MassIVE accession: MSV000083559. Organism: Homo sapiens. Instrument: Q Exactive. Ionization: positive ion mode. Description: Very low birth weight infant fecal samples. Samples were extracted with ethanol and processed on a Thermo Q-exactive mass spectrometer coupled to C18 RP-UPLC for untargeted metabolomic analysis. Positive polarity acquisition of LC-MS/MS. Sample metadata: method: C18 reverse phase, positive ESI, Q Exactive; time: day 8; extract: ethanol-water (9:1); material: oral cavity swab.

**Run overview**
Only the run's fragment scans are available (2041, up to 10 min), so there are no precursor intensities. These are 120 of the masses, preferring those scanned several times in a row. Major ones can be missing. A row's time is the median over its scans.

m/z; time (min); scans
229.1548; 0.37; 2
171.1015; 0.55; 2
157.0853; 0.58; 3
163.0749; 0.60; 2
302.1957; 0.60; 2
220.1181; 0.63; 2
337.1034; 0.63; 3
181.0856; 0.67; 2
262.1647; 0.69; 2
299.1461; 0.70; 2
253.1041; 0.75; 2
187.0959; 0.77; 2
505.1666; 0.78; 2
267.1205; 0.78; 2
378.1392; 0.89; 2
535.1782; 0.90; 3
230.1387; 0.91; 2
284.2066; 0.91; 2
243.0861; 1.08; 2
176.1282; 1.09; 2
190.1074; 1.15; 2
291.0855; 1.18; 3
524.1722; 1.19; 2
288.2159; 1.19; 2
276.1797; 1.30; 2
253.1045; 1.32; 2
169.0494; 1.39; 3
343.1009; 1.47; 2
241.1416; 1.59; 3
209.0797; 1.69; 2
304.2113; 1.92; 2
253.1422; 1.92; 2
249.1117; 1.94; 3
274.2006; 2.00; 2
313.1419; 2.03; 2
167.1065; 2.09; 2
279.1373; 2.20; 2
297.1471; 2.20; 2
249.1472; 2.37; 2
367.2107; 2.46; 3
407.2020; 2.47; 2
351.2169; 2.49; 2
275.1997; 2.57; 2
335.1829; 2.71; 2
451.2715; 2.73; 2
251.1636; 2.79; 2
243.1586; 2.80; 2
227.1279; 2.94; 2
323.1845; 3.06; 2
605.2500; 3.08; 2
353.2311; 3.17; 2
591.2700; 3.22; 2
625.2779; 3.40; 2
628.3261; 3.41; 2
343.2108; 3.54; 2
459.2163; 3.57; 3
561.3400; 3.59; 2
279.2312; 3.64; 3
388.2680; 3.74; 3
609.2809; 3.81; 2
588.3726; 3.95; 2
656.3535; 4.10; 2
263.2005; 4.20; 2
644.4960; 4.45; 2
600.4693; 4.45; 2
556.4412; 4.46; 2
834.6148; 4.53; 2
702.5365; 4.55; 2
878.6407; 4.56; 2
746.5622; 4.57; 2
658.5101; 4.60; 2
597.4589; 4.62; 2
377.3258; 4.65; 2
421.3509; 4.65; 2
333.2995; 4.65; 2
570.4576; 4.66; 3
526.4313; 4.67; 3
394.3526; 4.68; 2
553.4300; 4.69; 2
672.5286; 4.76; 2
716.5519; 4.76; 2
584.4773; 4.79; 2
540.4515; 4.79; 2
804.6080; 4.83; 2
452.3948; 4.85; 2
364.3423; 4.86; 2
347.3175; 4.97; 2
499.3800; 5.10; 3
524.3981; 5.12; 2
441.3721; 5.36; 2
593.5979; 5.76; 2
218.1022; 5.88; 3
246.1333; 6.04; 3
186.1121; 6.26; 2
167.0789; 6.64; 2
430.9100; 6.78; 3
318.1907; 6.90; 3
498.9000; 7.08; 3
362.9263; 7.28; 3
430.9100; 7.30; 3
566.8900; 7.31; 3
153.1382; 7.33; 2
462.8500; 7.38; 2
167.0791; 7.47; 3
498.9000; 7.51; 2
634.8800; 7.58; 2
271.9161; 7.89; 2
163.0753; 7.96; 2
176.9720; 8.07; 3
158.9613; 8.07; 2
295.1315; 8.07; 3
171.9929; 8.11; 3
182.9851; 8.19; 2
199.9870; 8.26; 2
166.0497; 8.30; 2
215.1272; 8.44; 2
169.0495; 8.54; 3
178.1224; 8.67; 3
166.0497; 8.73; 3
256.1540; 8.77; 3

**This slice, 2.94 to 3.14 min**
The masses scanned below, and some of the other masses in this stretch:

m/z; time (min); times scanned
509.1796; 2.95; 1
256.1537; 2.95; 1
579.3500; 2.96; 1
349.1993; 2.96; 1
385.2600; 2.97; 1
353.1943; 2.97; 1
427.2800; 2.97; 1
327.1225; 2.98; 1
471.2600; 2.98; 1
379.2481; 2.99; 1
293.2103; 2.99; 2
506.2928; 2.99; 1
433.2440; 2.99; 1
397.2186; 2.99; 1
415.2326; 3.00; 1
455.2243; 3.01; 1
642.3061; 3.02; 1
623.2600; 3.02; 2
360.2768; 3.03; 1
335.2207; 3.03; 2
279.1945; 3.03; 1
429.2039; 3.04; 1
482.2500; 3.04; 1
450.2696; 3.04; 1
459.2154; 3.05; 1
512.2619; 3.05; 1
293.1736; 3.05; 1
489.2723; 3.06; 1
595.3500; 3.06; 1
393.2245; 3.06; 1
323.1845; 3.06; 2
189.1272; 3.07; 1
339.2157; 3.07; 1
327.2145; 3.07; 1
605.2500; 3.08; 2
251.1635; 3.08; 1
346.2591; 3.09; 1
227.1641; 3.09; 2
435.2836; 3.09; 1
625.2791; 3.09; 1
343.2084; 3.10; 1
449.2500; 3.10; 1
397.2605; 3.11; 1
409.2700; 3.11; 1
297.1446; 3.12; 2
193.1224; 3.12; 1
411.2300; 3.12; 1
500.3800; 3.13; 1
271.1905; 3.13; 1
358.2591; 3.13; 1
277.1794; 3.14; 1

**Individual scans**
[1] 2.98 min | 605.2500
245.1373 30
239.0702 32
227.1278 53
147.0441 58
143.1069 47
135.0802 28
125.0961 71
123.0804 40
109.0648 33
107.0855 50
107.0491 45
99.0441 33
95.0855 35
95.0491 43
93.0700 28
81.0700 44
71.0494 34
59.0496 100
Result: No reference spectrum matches. Ranked ion formulas (unconfirmed): C38H37O7+ 0.08. By mass alone: 107.0855 C8H11+, 95.0855 C7H11+, 93.0700 C7H9+, 81.0700 C6H9+, 59.0496 C3H7O+.

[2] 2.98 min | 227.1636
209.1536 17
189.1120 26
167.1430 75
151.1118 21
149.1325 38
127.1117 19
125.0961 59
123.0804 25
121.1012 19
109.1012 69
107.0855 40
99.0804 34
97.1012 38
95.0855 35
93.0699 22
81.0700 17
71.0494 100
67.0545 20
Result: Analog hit: Jasmonic acid | CCC=CCC1C(=O)CCC1CC(=O)O | [M+H]+ | delta +16.0313 | +CH4. So [M+H]+ of C13H22O3. Treat the relationship as a lead only.
Peak formulas, by exact mass: 67.0545 C5H7+; 71.0494 C4H7O+; 81.0700 C6H9+; 93.0699 C7H9+; 95.0855 C7H11+; 97.1012 C7H13+; 99.0804 C6H11O+; 107.0855 C8H11+; 109.1012 C8H13+; 149.1325 C11H17+ (C2H6O3 lost); 151.1118 C10H15O+ (C3H8O2 lost); 167.1430 C11H19O+ (C2H4O2 lost)

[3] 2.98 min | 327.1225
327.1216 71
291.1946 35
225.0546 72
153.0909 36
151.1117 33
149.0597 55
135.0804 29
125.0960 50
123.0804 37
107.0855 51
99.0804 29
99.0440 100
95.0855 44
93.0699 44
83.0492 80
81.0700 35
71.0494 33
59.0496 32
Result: Best ion formula, uncertain: C19H19O5+.
Peak formulas, by exact mass: 59.0496 C3H7O+; 71.0494 C4H7O+; 81.0700 C6H9+; 83.0492 C5H7O+; 93.0699 C7H9+; 95.0855 C7H11+; 99.0440 C5H7O2+; 99.0804 C6H11O+; 107.0855 C8H11+; 135.0804 C9H11O+; 149.0597 C9H9O2+; 153.0909 C9H13O2+; 225.0546 C14H9O3+; 327.1216 precursor

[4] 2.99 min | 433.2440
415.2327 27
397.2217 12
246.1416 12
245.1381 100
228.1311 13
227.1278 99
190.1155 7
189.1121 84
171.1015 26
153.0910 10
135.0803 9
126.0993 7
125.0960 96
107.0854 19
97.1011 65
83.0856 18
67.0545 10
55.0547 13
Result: Best ion formula, uncertain: C21H37O9+.
Peak formulas, by exact mass: 55.0547 C4H7+; 67.0545 C5H7+; 83.0856 C6H11+; 97.1011 C7H13+; 107.0854 C8H11+; 135.0803 C9H11O+; 153.0910 C9H13O2+; 171.1015 C9H15O3+; 189.1121 C9H17O4+; 227.1278 C12H19O4+; 245.1381 C12H21O5+; 397.2217 C21H33O7+ (2 H2O lost); 415.2327 C21H35O8+ (H2O lost)

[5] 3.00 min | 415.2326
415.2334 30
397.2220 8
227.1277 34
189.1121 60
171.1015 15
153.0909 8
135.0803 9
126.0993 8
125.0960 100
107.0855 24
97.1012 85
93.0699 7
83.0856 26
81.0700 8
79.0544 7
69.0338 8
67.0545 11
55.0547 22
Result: Composition C21H35O8+; not identified further.
Peak formulas, by exact mass: 55.0547 C4H7+; 67.0545 C5H7+; 69.0338 C4H5O+; 79.0544 C6H7+; 81.0700 C6H9+; 83.0856 C6H11+; 93.0699 C7H9+; 97.1012 C7H13+; 107.0855 C8H11+; 135.0803 C9H11O+; 153.0909 C9H13O2+; 171.1015 C9H15O3+; 189.1121 C9H17O4+; 227.1277 C12H19O4+; 397.2220 C21H33O7+ (H2O lost); 415.2334 precursor

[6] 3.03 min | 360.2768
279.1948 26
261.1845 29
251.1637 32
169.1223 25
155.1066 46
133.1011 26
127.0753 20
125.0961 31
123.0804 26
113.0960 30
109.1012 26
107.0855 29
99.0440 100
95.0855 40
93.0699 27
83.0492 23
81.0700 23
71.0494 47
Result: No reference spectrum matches. Ranked ion formulas (unconfirmed): C19H38NO5+ 0.23. By mass alone: 133.1011 C10H13+, 109.1012 C8H13+, 107.0855 C8H11+, 95.0855 C7H11+, 93.0699 C7H9+, 81.0700 C6H9+.

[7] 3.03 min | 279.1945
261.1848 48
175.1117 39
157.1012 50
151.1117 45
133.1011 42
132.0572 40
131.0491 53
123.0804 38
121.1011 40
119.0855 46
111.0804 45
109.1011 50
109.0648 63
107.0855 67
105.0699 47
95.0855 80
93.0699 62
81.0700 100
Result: Composition C17H27O3+; not identified further.
Peak formulas, by exact mass: 81.0700 C6H9+; 93.0699 C7H9+; 95.0855 C7H11+; 105.0699 C8H9+; 107.0855 C8H11+; 109.0648 C7H9O+; 109.1011 C8H13+; 111.0804 C7H11O+; 119.0855 C9H11+; 131.0491 C9H7O+; 133.1011 C10H13+; 151.1117 C10H15O+; 175.1117 C12H15O+; 261.1848 C17H25O2+ (H2O lost)

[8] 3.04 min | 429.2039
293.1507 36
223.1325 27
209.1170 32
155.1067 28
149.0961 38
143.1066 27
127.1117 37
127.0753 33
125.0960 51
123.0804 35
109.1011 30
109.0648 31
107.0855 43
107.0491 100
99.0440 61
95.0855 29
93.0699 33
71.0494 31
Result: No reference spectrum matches. Ranked ion formulas (unconfirmed): C21H34O7P+ 0.40; C28H29O4+ 0.20. By mass alone: 109.1011 C8H13+, 107.0855 C8H11+, 95.0855 C7H11+, 93.0699 C7H9+.

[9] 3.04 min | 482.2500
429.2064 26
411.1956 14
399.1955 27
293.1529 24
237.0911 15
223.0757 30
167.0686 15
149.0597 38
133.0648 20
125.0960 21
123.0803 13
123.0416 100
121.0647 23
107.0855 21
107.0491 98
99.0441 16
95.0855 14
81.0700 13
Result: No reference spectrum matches. No formula scored well. By mass alone: 107.0855 C8H11+, 95.0855 C7H11+, 81.0700 C6H9+.

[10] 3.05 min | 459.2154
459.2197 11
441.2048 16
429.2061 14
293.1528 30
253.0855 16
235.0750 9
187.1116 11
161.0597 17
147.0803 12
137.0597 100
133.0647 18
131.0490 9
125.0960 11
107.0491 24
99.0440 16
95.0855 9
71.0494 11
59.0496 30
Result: Best ion formula, uncertain: C29H31O5+.
Peak formulas, by exact mass: 59.0496 C3H7O+; 71.0494 C4H7O+; 95.0855 C7H11+; 99.0440 C5H7O2+; 107.0491 C7H7O+; 131.0490 C9H7O+; 133.0647 C9H9O+; 137.0597 C8H9O2+; 147.0803 C10H11O+; 161.0597 C10H9O2+; 187.1116 C13H15O+; 235.0750 C16H11O2+; 253.0855 C16H13O3+; 293.1528 C20H21O2+; 429.2061 C28H29O4+ (CH2O lost); 441.2048 C29H29O4+ (H2O lost); 459.2197 precursor

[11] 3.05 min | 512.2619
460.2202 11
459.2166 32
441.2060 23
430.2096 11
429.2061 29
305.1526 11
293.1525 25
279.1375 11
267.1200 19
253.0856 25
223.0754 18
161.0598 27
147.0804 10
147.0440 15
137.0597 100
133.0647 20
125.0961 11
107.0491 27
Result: Best ion formula, uncertain: C27H39NNaO7+. Another ion of the same compound would help confirm this.
Peak formulas, by exact mass: 107.0491 C7H7O+; 133.0647 C9H9O+; 137.0597 C8H9O2+; 147.0440 C9H7O2+; 147.0804 C10H11O+; 161.0598 C10H9O2+; 223.0754 C15H11O2+; 253.0856 C16H13O3+; 267.1200 C12H20NaO5+; 305.1526 C19H22NaO2+

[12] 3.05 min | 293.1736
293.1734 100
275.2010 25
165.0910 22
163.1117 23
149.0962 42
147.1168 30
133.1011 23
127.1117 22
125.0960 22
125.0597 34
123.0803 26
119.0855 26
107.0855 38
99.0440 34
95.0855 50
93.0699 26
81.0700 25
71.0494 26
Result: Composition C17H25O4+; not identified further.
Peak formulas, by exact mass: 71.0494 C4H7O+; 81.0700 C6H9+; 93.0699 C7H9+; 95.0855 C7H11+; 99.0440 C5H7O2+; 107.0855 C8H11+; 119.0855 C9H11+; 125.0597 C7H9O2+; 127.1117 C8H15O+; 133.1011 C10H13+; 147.1168 C11H15+; 149.0962 C10H13O+; 163.1117 C11H15O+; 165.0910 C10H13O2+; 293.1734 precursor

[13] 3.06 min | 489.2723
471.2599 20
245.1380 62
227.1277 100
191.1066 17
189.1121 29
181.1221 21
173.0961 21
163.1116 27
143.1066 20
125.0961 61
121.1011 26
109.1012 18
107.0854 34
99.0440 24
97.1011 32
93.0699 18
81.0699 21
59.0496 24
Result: Composition C24H41O10+; not identified further.
Peak formulas, by exact mass: 59.0496 C3H7O+; 81.0699 C6H9+; 93.0699 C7H9+; 97.1011 C7H13+; 99.0440 C5H7O2+; 107.0854 C8H11+; 109.1012 C8H13+; 143.1066 C8H15O2+; 163.1116 C11H15O+; 173.0961 C12H13O+; 181.1221 C11H17O2+; 189.1121 C9H17O4+; 191.1066 C12H15O2+; 227.1277 C12H19O4+; 245.1380 C12H21O5+; 471.2599 C24H39O9+ (H2O lost)

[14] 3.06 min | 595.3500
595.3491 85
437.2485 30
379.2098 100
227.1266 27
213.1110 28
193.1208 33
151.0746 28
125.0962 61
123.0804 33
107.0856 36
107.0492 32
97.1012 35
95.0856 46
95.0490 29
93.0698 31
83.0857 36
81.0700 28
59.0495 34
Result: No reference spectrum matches. No formula scored well. By mass alone: 107.0856 C8H11+, 97.1012 C7H13+, 95.0856 C7H11+, 93.0698 C7H9+, 83.0857 C6H11+, 81.0700 C6H9+, 59.0495 C3H7O+.

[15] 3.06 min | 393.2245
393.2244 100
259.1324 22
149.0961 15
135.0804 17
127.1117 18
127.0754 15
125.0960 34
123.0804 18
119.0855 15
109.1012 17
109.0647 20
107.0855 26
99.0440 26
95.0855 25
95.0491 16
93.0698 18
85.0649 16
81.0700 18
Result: Likely formula C22H32O6 ([M+H]+, ion C22H33O6+). This scan alone may not settle the call.
Peak formulas, by exact mass: 81.0700 C6H9+; 85.0649 C5H9O+; 93.0698 C7H9+; 95.0491 C6H7O+; 95.0855 C7H11+; 99.0440 C5H7O2+; 107.0855 C8H11+; 109.0647 C7H9O+; 109.1012 C8H13+; 119.0855 C9H11+; 127.0754 C7H11O2+; 127.1117 C8H15O+; 135.0804 C9H11O+; 149.0961 C10H13O+; 259.1324 C16H19O3+; 393.2244 precursor

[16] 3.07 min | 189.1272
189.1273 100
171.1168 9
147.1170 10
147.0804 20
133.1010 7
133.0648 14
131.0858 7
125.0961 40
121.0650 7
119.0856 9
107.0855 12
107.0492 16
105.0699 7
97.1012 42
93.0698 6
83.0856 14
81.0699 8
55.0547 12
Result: Composition C13H17O+; not identified further.
Peak formulas, by exact mass: 55.0547 C4H7+; 81.0699 C6H9+; 83.0856 C6H11+; 93.0698 C7H9+ (C6H8O lost); 97.1012 C7H13+ (C6H4O lost); 105.0699 C8H9+ (C5H8O lost); 107.0492 C7H7O+ (C6H10 lost); 107.0855 C8H11+ (C5H6O lost); 119.0856 C9H11+ (C4H6O lost); 121.0650 C8H9O+ (C5H8 lost); 131.0858 C10H11+ (C3H6O lost); 133.0648 C9H9O+ (C4H8 lost); 133.1010 C10H13+ (C3H4O lost); 147.0804 C10H11O+ (C3H6 lost); 147.1170 C11H15+ (C2H2O lost); 171.1168 C13H15+ (H2O lost); 189.1273 precursor

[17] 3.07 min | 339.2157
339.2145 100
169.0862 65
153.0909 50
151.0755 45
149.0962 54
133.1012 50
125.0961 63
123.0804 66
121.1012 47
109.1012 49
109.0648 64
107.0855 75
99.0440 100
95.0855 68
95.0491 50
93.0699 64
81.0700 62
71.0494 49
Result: Best ion formula, uncertain: C19H31O5+.
Peak formulas, by exact mass: 71.0494 C4H7O+; 81.0700 C6H9+; 93.0699 C7H9+; 95.0491 C6H7O+; 95.0855 C7H11+; 99.0440 C5H7O2+; 107.0855 C8H11+; 109.0648 C7H9O+; 109.1012 C8H13+; 133.1012 C10H13+; 149.0962 C10H13O+; 151.0755 C9H11O2+; 153.0909 C9H13O2+; 169.0862 C9H13O3+; 339.2145 precursor

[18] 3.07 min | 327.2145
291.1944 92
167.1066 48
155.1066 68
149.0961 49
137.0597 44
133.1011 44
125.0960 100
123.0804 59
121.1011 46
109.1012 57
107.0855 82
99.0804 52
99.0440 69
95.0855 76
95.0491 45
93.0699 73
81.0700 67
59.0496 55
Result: Likely formula C18H30O5 ([M+H]+, ion C18H31O5+).
Peak formulas, by exact mass: 59.0496 C3H7O+; 81.0700 C6H9+; 93.0699 C7H9+; 95.0491 C6H7O+; 95.0855 C7H11+; 99.0440 C5H7O2+; 99.0804 C6H11O+; 107.0855 C8H11+; 109.1012 C8H13+; 133.1011 C10H13+; 137.0597 C8H9O2+; 149.0961 C10H13O+; 155.1066 C9H15O2+; 167.1066 C10H15O2+; 291.1944 C18H27O3+ (2 H2O lost)

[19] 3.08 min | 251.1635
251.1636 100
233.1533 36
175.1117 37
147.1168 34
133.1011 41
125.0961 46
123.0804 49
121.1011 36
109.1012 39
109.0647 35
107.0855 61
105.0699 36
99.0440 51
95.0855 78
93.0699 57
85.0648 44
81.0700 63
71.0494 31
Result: Composition C15H23O3+; not identified further.
Peak formulas, by exact mass: 71.0494 C4H7O+; 81.0700 C6H9+; 85.0648 C5H9O+; 93.0699 C7H9+; 95.0855 C7H11+; 99.0440 C5H7O2+; 105.0699 C8H9+; 107.0855 C8H11+; 109.0647 C7H9O+; 109.1012 C8H13+; 133.1011 C10H13+; 147.1168 C11H15+; 175.1117 C12H15O+ (C3H8O2 lost); 233.1533 C15H21O2+ (H2O lost); 251.1636 precursor

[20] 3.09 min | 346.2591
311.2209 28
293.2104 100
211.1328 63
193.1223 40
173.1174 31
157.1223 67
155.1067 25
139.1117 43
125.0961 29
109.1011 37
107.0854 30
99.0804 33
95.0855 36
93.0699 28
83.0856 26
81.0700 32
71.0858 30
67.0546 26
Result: Likely formula C18H32O5 ([M+NH4]+, ion C18H36NO5+).
Peak formulas, by exact mass: 67.0546 C5H7+; 71.0858 C5H11+; 81.0700 C6H9+; 83.0856 C6H11+; 93.0699 C7H9+; 95.0855 C7H11+; 99.0804 C6H11O+; 107.0854 C8H11+; 109.1011 C8H13+; 139.1117 C9H15O+; 155.1067 C9H15O2+; 157.1223 C9H17O2+; 173.1174 C9H17O3+; 293.2104 C18H29O3+ (2 H2O + NH3 lost); 311.2209 C18H31O4+ (H2O + NH3 lost)

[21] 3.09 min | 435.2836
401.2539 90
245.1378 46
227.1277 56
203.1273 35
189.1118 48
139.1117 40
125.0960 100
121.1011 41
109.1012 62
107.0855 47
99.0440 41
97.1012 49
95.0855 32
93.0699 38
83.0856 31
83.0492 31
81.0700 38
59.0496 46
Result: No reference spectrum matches. Ranked ion formulas (unconfirmed): C24H39N2O5+ 0.17. By mass alone: 109.1012 C8H13+, 107.0855 C8H11+, 97.1012 C7H13+, 95.0855 C7H11+, 93.0699 C7H9+, 83.0856 C6H11+, 81.0700 C6H9+, 59.0496 C3H7O+.

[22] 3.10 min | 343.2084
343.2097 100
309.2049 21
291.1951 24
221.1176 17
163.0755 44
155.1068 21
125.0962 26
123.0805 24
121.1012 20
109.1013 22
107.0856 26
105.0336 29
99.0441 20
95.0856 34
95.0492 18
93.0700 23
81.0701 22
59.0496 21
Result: Likely formula C18H30O6 ([M+H]+, ion C18H31O6+).
Peak formulas, by exact mass: 59.0496 C3H7O+; 81.0701 C6H9+; 93.0700 C7H9+; 95.0492 C6H7O+; 95.0856 C7H11+; 99.0441 C5H7O2+; 105.0336 C7H5O+; 107.0856 C8H11+; 109.1013 C8H13+; 155.1068 C9H15O2+; 163.0755 C10H11O2+; 343.2097 precursor

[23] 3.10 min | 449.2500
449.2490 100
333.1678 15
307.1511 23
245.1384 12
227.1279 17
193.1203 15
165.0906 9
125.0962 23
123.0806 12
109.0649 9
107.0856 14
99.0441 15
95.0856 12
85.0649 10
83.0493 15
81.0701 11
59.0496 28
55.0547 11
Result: Likely formula C23H38O7 ([M+Na]+, ion C23H38NaO7+). This scan alone may not settle the call.
Peak formulas, by exact mass: 55.0547 C4H7+; 59.0496 C3H7O+; 81.0701 C6H9+; 83.0493 C5H7O+; 85.0649 C5H9O+; 95.0856 C7H11+; 99.0441 C5H7O2+; 107.0856 C8H11+; 109.0649 C7H9O+; 165.0906 C10H13O2+; 193.1203 C10H18NaO2+; 227.1279 C12H19O4+; 245.1384 C12H21O5+; 307.1511 C15H24NaO5+; 333.1678 C17H26NaO5+; 449.2490 precursor

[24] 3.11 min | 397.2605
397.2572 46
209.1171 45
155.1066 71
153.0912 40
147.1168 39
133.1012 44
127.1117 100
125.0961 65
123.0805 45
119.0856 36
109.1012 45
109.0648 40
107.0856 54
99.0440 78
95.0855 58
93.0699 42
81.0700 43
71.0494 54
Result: Composition C22H37O6+; not identified further. Another ion of the same compound would help confirm this.
Peak formulas, by exact mass: 71.0494 C4H7O+; 81.0700 C6H9+; 93.0699 C7H9+; 95.0855 C7H11+; 99.0440 C5H7O2+; 107.0856 C8H11+; 109.0648 C7H9O+; 109.1012 C8H13+; 119.0856 C9H11+; 127.1117 C8H15O+; 133.1012 C10H13+; 147.1168 C11H15+; 153.0912 C9H13O2+; 155.1066 C9H15O2+; 209.1171 C12H17O3+; 397.2572 precursor

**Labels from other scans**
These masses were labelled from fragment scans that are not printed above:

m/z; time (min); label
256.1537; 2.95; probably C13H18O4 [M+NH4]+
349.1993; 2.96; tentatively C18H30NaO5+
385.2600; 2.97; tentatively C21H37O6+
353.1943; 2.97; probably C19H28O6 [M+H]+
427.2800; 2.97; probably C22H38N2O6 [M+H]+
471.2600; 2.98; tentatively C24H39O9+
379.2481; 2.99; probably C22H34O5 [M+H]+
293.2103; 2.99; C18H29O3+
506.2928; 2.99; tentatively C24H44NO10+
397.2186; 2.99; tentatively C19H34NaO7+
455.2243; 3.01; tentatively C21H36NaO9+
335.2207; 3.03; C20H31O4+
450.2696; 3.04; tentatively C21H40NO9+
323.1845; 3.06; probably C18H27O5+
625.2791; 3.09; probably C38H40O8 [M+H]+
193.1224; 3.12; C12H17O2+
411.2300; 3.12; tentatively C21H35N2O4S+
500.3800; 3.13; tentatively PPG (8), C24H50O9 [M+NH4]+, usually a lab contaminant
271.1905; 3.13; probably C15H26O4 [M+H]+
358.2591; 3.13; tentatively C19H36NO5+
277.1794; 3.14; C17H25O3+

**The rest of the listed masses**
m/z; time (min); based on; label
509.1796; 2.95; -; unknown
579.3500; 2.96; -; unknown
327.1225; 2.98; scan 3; tentatively C19H19O5+
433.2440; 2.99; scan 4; tentatively C21H37O9+
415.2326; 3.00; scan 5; C21H35O8+
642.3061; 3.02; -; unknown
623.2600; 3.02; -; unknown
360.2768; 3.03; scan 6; unknown
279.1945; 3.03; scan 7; C17H27O3+
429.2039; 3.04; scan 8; unknown
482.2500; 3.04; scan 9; unknown
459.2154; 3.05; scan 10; tentatively C29H31O5+
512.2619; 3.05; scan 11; tentatively C27H39NNaO7+
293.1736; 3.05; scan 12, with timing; C17H25O4+, though it may just be [M+Na]+ of the molecule that gives 271.1905 (C15H26O4)
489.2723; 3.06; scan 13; C24H41O10+
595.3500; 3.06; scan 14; unknown
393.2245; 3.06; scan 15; probably C22H32O6 [M+H]+
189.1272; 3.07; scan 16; C13H17O+
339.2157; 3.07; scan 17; tentatively C19H31O5+
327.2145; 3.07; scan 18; probably C18H30O5 [M+H]+
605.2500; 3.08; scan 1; unknown
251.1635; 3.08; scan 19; C15H23O3+
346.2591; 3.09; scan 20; probably C18H32O5 [M+NH4]+
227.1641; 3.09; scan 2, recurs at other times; probably C13H22O3 [M+H]+ (perhaps background, or a peak's tail)
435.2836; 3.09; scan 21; unknown
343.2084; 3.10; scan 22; probably C18H30O6 [M+H]+
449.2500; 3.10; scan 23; probably C23H38O7 [M+Na]+
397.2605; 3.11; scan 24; probably C22H37O6+
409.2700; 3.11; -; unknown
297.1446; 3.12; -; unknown